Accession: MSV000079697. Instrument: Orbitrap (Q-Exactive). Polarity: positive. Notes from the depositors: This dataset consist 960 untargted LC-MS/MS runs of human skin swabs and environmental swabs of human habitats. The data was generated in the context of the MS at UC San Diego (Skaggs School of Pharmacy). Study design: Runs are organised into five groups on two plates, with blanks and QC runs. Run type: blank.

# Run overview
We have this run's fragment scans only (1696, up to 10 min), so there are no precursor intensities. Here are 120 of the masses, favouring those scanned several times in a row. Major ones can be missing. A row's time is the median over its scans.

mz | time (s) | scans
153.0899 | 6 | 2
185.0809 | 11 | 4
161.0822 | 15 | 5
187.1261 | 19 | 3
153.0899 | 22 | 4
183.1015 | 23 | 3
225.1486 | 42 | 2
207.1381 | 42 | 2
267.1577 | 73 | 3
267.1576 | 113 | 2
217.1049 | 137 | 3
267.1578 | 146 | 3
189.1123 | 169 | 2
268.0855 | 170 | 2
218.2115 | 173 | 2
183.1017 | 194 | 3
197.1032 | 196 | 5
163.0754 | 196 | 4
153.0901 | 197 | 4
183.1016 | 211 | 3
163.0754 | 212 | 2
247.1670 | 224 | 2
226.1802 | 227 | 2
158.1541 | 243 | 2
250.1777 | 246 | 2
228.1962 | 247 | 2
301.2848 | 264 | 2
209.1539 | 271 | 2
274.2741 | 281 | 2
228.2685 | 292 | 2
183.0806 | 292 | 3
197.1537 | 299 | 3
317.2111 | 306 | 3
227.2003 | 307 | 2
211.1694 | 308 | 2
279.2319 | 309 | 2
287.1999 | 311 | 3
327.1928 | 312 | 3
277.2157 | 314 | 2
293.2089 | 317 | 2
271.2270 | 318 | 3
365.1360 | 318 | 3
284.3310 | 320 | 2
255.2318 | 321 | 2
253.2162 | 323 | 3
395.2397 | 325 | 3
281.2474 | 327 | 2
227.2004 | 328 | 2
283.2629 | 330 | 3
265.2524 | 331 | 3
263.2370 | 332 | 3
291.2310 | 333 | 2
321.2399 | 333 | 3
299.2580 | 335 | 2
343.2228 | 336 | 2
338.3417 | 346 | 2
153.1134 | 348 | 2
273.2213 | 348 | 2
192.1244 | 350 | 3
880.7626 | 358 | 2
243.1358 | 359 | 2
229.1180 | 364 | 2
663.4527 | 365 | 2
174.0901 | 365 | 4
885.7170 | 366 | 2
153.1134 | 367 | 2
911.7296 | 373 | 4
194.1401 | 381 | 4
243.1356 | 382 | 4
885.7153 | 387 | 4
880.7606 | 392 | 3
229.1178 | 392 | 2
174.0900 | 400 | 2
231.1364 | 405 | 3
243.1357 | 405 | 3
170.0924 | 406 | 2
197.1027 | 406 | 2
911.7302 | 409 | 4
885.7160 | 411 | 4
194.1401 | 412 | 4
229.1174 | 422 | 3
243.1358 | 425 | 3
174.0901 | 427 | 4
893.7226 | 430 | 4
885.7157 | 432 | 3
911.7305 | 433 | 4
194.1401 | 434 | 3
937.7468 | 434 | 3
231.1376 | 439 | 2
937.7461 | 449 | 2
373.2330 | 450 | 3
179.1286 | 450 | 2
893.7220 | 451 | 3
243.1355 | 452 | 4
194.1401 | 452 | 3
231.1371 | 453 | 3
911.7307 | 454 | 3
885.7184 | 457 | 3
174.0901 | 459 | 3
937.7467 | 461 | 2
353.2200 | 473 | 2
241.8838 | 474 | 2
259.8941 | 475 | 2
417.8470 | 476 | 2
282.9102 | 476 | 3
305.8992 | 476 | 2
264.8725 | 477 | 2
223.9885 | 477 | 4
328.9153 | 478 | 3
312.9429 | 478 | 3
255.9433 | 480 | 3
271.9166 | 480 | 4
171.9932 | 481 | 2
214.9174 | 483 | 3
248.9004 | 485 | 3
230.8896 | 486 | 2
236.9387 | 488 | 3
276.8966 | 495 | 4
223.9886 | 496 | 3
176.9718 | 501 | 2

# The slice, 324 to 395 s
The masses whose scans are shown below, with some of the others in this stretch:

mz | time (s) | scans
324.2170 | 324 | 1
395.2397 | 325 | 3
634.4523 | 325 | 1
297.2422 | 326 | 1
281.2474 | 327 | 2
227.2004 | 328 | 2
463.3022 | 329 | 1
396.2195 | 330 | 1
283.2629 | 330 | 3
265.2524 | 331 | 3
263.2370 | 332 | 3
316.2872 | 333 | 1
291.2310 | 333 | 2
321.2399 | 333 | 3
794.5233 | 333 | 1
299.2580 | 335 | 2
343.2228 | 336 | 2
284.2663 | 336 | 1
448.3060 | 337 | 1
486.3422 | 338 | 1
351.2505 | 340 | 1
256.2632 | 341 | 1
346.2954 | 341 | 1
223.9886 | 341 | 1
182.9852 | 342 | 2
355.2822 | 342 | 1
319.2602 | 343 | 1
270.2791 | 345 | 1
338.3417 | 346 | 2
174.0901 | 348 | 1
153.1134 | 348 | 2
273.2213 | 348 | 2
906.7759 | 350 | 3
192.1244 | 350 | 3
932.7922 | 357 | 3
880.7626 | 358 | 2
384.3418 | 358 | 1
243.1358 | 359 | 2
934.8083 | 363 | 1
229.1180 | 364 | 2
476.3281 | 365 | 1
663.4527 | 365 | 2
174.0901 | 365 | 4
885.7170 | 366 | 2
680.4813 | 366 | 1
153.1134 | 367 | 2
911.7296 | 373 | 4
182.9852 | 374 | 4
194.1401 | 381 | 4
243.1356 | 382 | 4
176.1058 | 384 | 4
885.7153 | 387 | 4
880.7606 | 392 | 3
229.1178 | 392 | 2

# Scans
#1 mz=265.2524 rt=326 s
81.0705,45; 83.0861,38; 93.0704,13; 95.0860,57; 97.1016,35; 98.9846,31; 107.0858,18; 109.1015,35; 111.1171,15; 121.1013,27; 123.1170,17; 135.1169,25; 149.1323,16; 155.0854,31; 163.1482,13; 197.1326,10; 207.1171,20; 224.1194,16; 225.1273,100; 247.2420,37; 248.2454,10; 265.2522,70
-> Composition C18H33O+; not identified further.
Annotated peaks:
  265.2522 C18H33O+ precursor
  247.2420 C18H31+ (loss of H2O)
  163.1482 C12H19+ (loss of C6H14O)
  149.1323 C11H17+ (loss of C7H16O)
  135.1169 C10H15+ (loss of C8H18O)
  123.1170 C9H15+ (loss of C9H18O)
  121.1013 C9H13+ (loss of C9H20O)
  111.1171 C8H15+ (loss of C10H18O)
  109.1015 C8H13+ (loss of C10H20O)
  107.0858 C8H11+ (loss of C10H22O)
  97.1016 C7H13+ (loss of C11H20O)
  95.0860 C7H11+ (loss of C11H22O)
  93.0704 C7H9+ (loss of C11H24O)
  83.0861 C6H11+ (loss of C12H22O)
  81.0705 C6H9+ (loss of C12H24O)

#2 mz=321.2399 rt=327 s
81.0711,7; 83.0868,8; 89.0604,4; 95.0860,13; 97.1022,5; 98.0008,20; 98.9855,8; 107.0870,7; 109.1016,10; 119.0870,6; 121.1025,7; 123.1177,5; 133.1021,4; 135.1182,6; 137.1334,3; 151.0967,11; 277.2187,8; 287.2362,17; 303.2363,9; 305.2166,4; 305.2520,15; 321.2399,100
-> Likely formula C18H34O3 ([M+Na]+, ion C18H34NaO3+).

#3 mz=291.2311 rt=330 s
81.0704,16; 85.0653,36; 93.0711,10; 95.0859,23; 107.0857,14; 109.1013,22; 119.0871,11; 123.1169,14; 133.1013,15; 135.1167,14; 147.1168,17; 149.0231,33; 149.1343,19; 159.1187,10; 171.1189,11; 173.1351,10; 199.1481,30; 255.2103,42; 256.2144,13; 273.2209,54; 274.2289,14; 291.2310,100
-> Precursor loses H2O to 273.2209, 2 H2O to 255.2103. Low-mass fragments fit 147.1168 C11H15+, 135.1167 C10H15+, 133.1013 C10H13+, 123.1169 C9H15+, 109.1013 C8H13+, 107.0857 C8H11+, 95.0859 C7H11+, 85.0653 C5H9O+, 81.0704 C6H9+.

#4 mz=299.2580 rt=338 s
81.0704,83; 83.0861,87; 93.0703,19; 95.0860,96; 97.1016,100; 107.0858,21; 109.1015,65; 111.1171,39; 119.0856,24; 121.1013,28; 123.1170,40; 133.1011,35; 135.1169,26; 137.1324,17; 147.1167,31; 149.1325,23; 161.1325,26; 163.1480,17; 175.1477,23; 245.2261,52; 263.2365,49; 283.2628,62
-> Appears at about the same time as scan 2, and the two masses fit one molecule, C18H34O3, as [M+Na]+ there and [M+H]+ here. So this ion is probably C18H35O3+.
Candidates for C18H34O3 [M+H]+, with the chance of each:
  FA 18:1+1O, CCCCCCCCC1OC1CCCCCCCC(=O)O (0.31)
  10-Oxooctadecanoic acid, CCCCCCCCC(=O)CCCCCCCCC(=O)O (0.05)
  12-Oxooctadecanoic acid, CCCCCCC(=O)CCCCCCCCCCC(=O)O (0.04)
  none of these (0.60)
Annotated peaks:
  245.2261 C18H29+ (loss of 3 H2O)
  163.1480 C12H19+
  161.1325 C12H17+
  149.1325 C11H17+
  147.1167 C11H15+
  137.1324 C10H17+ (loss of C8H18O3)
  135.1169 C10H15+
  133.1011 C10H13+
  123.1170 C9H15+ (loss of C9H20O3)
  121.1013 C9H13+
  119.0856 C9H11+
  111.1171 C8H15+ (loss of C10H20O3)
  109.1015 C8H13+ (loss of C10H22O3)
  107.0858 C8H11+
  97.1016 C7H13+
  95.0860 C7H11+
  93.0703 C7H9+
  83.0861 C6H11+
  81.0704 C6H9+

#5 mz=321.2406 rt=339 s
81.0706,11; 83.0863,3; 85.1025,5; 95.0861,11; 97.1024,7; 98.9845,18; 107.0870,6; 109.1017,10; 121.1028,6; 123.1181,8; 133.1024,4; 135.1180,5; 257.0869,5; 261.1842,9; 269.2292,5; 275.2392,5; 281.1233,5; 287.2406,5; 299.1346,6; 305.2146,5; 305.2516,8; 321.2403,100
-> Tentative composition C18H34NaO3+. This scan alone may not settle the call.

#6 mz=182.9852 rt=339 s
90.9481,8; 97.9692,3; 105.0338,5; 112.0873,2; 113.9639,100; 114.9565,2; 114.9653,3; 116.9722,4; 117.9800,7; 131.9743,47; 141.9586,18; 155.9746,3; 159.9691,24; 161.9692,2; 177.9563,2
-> Likely inorganic or metal-containing ion.

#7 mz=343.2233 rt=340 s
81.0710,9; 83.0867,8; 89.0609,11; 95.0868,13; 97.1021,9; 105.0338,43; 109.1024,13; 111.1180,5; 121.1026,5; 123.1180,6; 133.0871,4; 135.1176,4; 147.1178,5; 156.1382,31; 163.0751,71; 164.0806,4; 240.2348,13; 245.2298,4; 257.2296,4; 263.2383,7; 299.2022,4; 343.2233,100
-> This mass peaks at the same time as that of scan 2, and together they fit one molecule, C18H34O3, as [M+Na]+ there and [M+2Na-H]+ here. Going by this scan only: Tentative composition C17H31N2O5+. This scan alone may not settle the call.
Annotated peaks:
  343.2233 C17H31N2O5+ precursor
  163.0751 C10H11O2+
  156.1382 C9H18NO+ (loss of C8H13NO4)
  147.1178 C11H15+ (loss of C6H16N2O5)
  135.1176 C10H15+
  123.1180 C9H15+
  121.1026 C9H13+
  111.1180 C8H15+
  109.1024 C8H13+
  105.0338 C7H5O+
  97.1021 C7H13+
  95.0868 C7H11+
  83.0867 C6H11+
  81.0710 C6H9+

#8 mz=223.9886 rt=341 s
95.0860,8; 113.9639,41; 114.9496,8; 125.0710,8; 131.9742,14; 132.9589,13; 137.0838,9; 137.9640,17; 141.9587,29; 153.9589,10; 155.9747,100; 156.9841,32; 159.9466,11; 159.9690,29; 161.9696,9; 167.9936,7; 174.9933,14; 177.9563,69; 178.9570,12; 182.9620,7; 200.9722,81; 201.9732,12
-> Likely inorganic or metal-containing ion.

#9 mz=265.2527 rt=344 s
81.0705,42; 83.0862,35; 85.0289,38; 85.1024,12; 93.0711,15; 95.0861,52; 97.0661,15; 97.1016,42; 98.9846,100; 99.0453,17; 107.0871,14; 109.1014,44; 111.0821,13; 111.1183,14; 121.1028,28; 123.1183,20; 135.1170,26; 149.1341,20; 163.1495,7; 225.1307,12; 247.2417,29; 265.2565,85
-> Low-mass fragments fit 135.1170 C10H15+, 109.1014 C8H13+, 97.1016 C7H13+, 95.0861 C7H11+, 83.0862 C6H11+, 81.0705 C6H9+.

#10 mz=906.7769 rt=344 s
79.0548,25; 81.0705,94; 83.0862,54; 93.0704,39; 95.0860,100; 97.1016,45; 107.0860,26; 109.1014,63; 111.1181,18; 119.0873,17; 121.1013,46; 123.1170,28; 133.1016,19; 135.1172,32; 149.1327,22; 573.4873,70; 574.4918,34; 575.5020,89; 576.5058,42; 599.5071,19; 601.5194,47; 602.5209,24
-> Tentative composition C55H104NO8+.
Annotated peaks:
  601.5194 C39H69O4+
  573.4873 C37H65O4+
  149.1327 C11H17+
  135.1172 C10H15+
  133.1016 C10H13+
  123.1170 C9H15+
  121.1013 C9H13+
  111.1181 C8H15+
  109.1014 C8H13+
  107.0860 C8H11+
  97.1016 C7H13+
  95.0860 C7H11+
  93.0704 C7H9+
  83.0862 C6H11+
  81.0705 C6H9+
  79.0548 C6H7+

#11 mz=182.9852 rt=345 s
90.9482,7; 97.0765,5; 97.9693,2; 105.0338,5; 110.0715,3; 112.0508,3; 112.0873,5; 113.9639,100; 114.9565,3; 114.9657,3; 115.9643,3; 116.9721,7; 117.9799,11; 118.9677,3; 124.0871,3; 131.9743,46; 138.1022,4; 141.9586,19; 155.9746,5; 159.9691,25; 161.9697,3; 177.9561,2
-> Likely inorganic or metal-containing ion.

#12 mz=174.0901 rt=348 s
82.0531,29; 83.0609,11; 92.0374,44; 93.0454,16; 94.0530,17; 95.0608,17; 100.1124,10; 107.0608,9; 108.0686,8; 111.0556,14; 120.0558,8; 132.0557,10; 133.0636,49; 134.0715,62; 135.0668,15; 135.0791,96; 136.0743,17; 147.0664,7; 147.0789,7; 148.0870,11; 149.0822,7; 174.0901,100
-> Low-mass fragments fit 134.0715 C7H8N3+, 132.0557 C7H6N3+, 120.0558 C6H6N3+, 107.0608 C6H7N2+.

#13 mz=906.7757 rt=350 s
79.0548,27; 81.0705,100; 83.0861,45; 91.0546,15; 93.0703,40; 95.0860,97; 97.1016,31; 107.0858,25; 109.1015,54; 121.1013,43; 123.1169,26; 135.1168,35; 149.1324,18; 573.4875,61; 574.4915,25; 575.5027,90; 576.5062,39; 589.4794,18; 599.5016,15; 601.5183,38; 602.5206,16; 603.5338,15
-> Tentative composition C55H104NO8+.
Annotated peaks:
  601.5183 C39H69O4+
  575.5027 C37H67O4+
  573.4875 C37H65O4+
  149.1324 C11H17+
  135.1168 C10H15+
  123.1169 C9H15+
  121.1013 C9H13+
  109.1015 C8H13+
  107.0858 C8H11+
  97.1016 C7H13+
  95.0860 C7H11+
  93.0703 C7H9+
  91.0546 C7H7+
  83.0861 C6H11+
  81.0705 C6H9+
  79.0548 C6H7+

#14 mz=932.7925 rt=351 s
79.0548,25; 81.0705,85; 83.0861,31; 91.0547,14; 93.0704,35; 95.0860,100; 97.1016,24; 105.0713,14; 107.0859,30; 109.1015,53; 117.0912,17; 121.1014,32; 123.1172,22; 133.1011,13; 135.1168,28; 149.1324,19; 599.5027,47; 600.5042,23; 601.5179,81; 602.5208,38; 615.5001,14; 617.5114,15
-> Tentative composition C57H106NO8+.
Annotated peaks:
  615.5001 C39H67O5+
  599.5027 C39H67O4+
  149.1324 C11H17+
  135.1168 C10H15+
  133.1011 C10H13+
  123.1172 C9H15+
  121.1014 C9H13+
  117.0912 C6H13O2+
  109.1015 C8H13+
  107.0859 C8H11+
  97.1016 C7H13+
  95.0860 C7H11+
  93.0704 C7H9+
  91.0547 C7H7+
  83.0861 C6H11+
  81.0705 C6H9+
  79.0548 C6H7+

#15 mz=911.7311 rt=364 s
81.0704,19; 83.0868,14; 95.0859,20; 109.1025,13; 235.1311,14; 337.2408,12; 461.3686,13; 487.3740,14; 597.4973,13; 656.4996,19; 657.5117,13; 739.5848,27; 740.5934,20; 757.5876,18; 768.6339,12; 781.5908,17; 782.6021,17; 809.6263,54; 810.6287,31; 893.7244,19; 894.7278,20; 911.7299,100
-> Tentative composition C55H100NaO8+.
Annotated peaks:
  911.7299 C55H100NaO8+ precursor
  894.7278 C55H99NaO7+•
  893.7244 C55H98NaO7+ (loss of H2O)
  809.6263 C49H86NaO7+ (loss of C6H14O)
  782.6021 C47H83NaO7+•
  740.5934 C45H81NaO6+•
  739.5848 C45H80NaO6+ (loss of C10H20O2)
  656.4996 C39H69NaO6+•
  235.1311 C12H20NaO3+
  109.1025 C8H13+
  95.0859 C7H11+
  83.0868 C6H11+
  81.0704 C6H9+

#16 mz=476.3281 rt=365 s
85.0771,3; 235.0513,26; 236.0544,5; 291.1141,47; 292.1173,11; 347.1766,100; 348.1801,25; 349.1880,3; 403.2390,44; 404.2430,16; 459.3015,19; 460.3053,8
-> Tentative composition C28H47NO3P+. This ion alone may not settle the call.
Annotated peaks:
  347.1766 C20H28O3P+ (loss of C8H19N)
  291.1141 C16H20O3P+ (loss of C12H27N)

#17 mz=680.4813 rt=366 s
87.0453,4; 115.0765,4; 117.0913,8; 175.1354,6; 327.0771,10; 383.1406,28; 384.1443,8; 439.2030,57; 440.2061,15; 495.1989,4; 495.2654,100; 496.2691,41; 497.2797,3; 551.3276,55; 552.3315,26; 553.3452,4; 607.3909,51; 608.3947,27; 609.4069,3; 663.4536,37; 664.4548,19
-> Likely Tris(2,4-di-tert-butylphenyl)phosphate, CC(C)(C)c1ccc(OP(=O)(Oc2ccc(C(C)(C)C)cc2C(C)(C)C)Oc2ccc(C(C)(C)C)cc2C(C)(C)C)c(C(C)(C)C)c1 (C42H63O4P, [M+NH4]+).
Candidates for C42H63O4P [M+NH4]+, with the chance of each:
  Tris(2,4-di-tert-butylphenyl)phosphate, CC(C)(C)c1ccc(OP(=O)(Oc2ccc(C(C)(C)C)cc2C(C)(C)C)Oc2ccc(C(C)(C)C)cc2C(C)(C)C)c(C(C)(C)C)c1 (0.85)
  none of these (0.15)
Annotated peaks:
  663.4536 C42H64O4P+ (loss of NH3)
  607.3909 C38H56O4P+ (loss of C4H11N)
  495.2654 C30H40O4P+ (loss of C12H27N)
  439.2030 C26H32O4P+
  383.1406 C22H24O4P+

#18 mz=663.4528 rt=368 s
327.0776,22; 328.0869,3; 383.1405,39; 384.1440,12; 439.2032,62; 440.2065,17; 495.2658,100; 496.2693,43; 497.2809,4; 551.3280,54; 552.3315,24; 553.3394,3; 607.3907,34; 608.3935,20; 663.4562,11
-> Elutes with scan 17, and the two masses fit one molecule, C42H63O4P, as [M+NH4]+ there and [M+H]+ here. C42H63O4P, seen as [M+H]+. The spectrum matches Tris(2,4-di-tert-butylphenyl)phosphate, O(c1ccc(C(C)(C)C)cc1C(C)(C)C)P(=O)(Oc1ccc(C(C)(C)C)cc1C(C)(C)C)Oc1ccc(C(C)(C)C)cc1C(C)(C)C (MSI level 2).
Annotated peaks:
  663.4562 C42H64O4P+ precursor
  607.3907 C38H56O4P+ (loss of C4H8)
  551.3280 C34H48O4P+ (loss of C8H16)
  495.2658 C30H40O4P+ (loss of C12H24)
  439.2032 C26H32O4P+
  383.1405 C22H24O4P+

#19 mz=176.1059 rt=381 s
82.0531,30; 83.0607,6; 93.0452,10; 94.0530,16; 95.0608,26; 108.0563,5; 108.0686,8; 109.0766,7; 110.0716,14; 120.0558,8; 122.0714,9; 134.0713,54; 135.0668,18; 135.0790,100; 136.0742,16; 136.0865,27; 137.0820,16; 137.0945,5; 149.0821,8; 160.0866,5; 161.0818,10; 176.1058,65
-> Low-mass fragments fit 134.0713 C7H8N3+, 122.0714 C6H8N3+, 120.0558 C6H6N3+, 110.0716 C5H8N3+, 109.0766 C6H9N2+.

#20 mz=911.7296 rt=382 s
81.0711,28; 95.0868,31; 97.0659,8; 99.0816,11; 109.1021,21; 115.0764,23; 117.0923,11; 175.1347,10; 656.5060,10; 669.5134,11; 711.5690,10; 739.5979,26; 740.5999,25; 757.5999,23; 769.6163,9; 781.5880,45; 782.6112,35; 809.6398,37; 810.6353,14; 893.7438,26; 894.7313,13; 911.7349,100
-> Tentative composition C55H100NaO8+. This ion alone may not settle the call.

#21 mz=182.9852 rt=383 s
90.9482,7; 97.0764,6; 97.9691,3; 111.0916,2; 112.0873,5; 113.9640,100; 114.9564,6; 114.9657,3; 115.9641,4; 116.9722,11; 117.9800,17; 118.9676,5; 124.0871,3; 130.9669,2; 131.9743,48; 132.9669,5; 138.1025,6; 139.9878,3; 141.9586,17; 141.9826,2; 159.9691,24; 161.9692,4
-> Likely inorganic or metal-containing ion.

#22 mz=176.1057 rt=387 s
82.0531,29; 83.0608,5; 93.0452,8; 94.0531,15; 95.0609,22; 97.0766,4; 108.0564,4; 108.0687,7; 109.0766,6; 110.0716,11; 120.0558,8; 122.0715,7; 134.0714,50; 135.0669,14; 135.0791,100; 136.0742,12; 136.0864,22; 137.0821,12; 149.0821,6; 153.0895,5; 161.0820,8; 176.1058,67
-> Low-mass fragments fit 135.0669 C6H7N4+, 134.0714 C7H8N3+, 122.0715 C6H8N3+, 120.0558 C6H6N3+, 110.0716 C5H8N3+, 109.0766 C6H9N2+.

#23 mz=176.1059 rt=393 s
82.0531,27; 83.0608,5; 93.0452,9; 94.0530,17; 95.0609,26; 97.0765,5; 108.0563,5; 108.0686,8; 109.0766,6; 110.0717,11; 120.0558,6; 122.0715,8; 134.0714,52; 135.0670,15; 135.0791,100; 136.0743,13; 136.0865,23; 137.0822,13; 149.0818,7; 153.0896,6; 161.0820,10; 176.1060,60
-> Low-mass fragments fit 135.0670 C6H7N4+, 134.0714 C7H8N3+, 122.0715 C6H8N3+, 120.0558 C6H6N3+, 110.0717 C5H8N3+, 109.0766 C6H9N2+.

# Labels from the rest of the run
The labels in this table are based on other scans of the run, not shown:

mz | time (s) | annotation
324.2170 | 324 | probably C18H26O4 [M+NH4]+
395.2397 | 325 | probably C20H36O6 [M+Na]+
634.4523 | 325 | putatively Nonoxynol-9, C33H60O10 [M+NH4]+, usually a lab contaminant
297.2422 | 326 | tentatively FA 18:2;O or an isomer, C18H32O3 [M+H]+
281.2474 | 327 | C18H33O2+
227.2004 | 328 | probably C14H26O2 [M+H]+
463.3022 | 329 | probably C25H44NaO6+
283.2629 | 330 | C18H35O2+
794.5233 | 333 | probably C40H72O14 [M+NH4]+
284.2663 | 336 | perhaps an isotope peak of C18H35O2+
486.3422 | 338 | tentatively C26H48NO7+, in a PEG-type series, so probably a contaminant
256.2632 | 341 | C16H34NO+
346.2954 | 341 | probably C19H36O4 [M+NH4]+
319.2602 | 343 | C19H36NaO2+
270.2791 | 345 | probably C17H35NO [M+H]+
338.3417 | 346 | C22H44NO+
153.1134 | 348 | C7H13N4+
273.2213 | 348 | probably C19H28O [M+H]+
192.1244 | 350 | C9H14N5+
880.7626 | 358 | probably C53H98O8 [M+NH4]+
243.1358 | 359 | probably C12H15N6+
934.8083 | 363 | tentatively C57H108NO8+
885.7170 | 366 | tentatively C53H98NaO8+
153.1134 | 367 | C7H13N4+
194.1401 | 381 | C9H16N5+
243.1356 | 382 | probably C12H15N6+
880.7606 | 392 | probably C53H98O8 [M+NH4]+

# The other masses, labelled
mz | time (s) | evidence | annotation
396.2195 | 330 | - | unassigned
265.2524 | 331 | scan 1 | C18H33O+
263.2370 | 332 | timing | probably [M+H-2H2O]+ of the molecule that gives 299.2580 (C18H34O3)
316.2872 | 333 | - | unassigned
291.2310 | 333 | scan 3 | unassigned
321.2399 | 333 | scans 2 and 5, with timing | probably [M+Na]+ of the molecule that gives 299.2580 (C18H34O3)
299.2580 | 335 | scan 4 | probably C18H34O3 [M+H]+
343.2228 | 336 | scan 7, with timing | tentatively C17H31N2O5+, though it may just be [M+2Na-H]+ of the molecule that gives 299.2580 (C18H34O3)
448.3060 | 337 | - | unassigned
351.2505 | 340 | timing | probably [M+Na]+ of the molecule that gives 346.2954 (C19H36O4)
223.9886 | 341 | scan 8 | probably an inorganic or metal-containing ion
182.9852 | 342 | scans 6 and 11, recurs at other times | probably an inorganic or metal-containing ion (perhaps background, or a peak's tail)
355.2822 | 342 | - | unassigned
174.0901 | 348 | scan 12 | unassigned
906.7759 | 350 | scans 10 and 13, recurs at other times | tentatively C55H104NO8+ (perhaps background, or a peak's tail)
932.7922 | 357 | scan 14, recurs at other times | tentatively C57H106NO8+ (perhaps background, or a peak's tail)
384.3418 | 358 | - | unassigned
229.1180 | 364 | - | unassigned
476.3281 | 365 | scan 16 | tentatively C28H47NO3P+
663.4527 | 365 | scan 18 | putatively Tris(2,4-di-tert-butylphenyl)phosphate, C42H63O4P [M+H]+, usually a lab contaminant
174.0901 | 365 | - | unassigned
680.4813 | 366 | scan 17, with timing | probably [M+NH4]+ of the molecule that gives 663.4527 (putatively Tris(2,4-di-tert-butylphenyl)phosphate), usually a lab contaminant
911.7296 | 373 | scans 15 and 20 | tentatively C55H100NaO8+
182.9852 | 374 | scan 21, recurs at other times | probably an inorganic or metal-containing ion (perhaps background, or a peak's tail)
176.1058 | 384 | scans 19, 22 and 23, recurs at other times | unassigned (perhaps background, or a peak's tail)
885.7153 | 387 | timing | probably [M+Na]+ of the molecule that gives 880.7606 (C53H98O8)
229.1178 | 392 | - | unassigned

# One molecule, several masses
- At 335 s, 3 masses probably come from one molecule, C18H34O3: 299.2580 [M+H]+, 321.2399 [M+Na]+ and 263.2370 [M+H-2H2O]+.
- At 341 s, 2 masses probably come from one molecule, C19H36O4: 346.2954 [M+NH4]+ and 351.2505 [M+Na]+.
- At 365 s, 2 masses probably come from one molecule, putatively Tris(2,4-di-tert-butylphenyl)phosphate (C42H63O4P), usually a lab contaminant: 663.4527 [M+H]+ and 680.4813 [M+NH4]+.
- At 392 s, 2 masses probably come from one molecule, C53H98O8: 880.7606 [M+NH4]+ and 885.7153 [M+Na]+.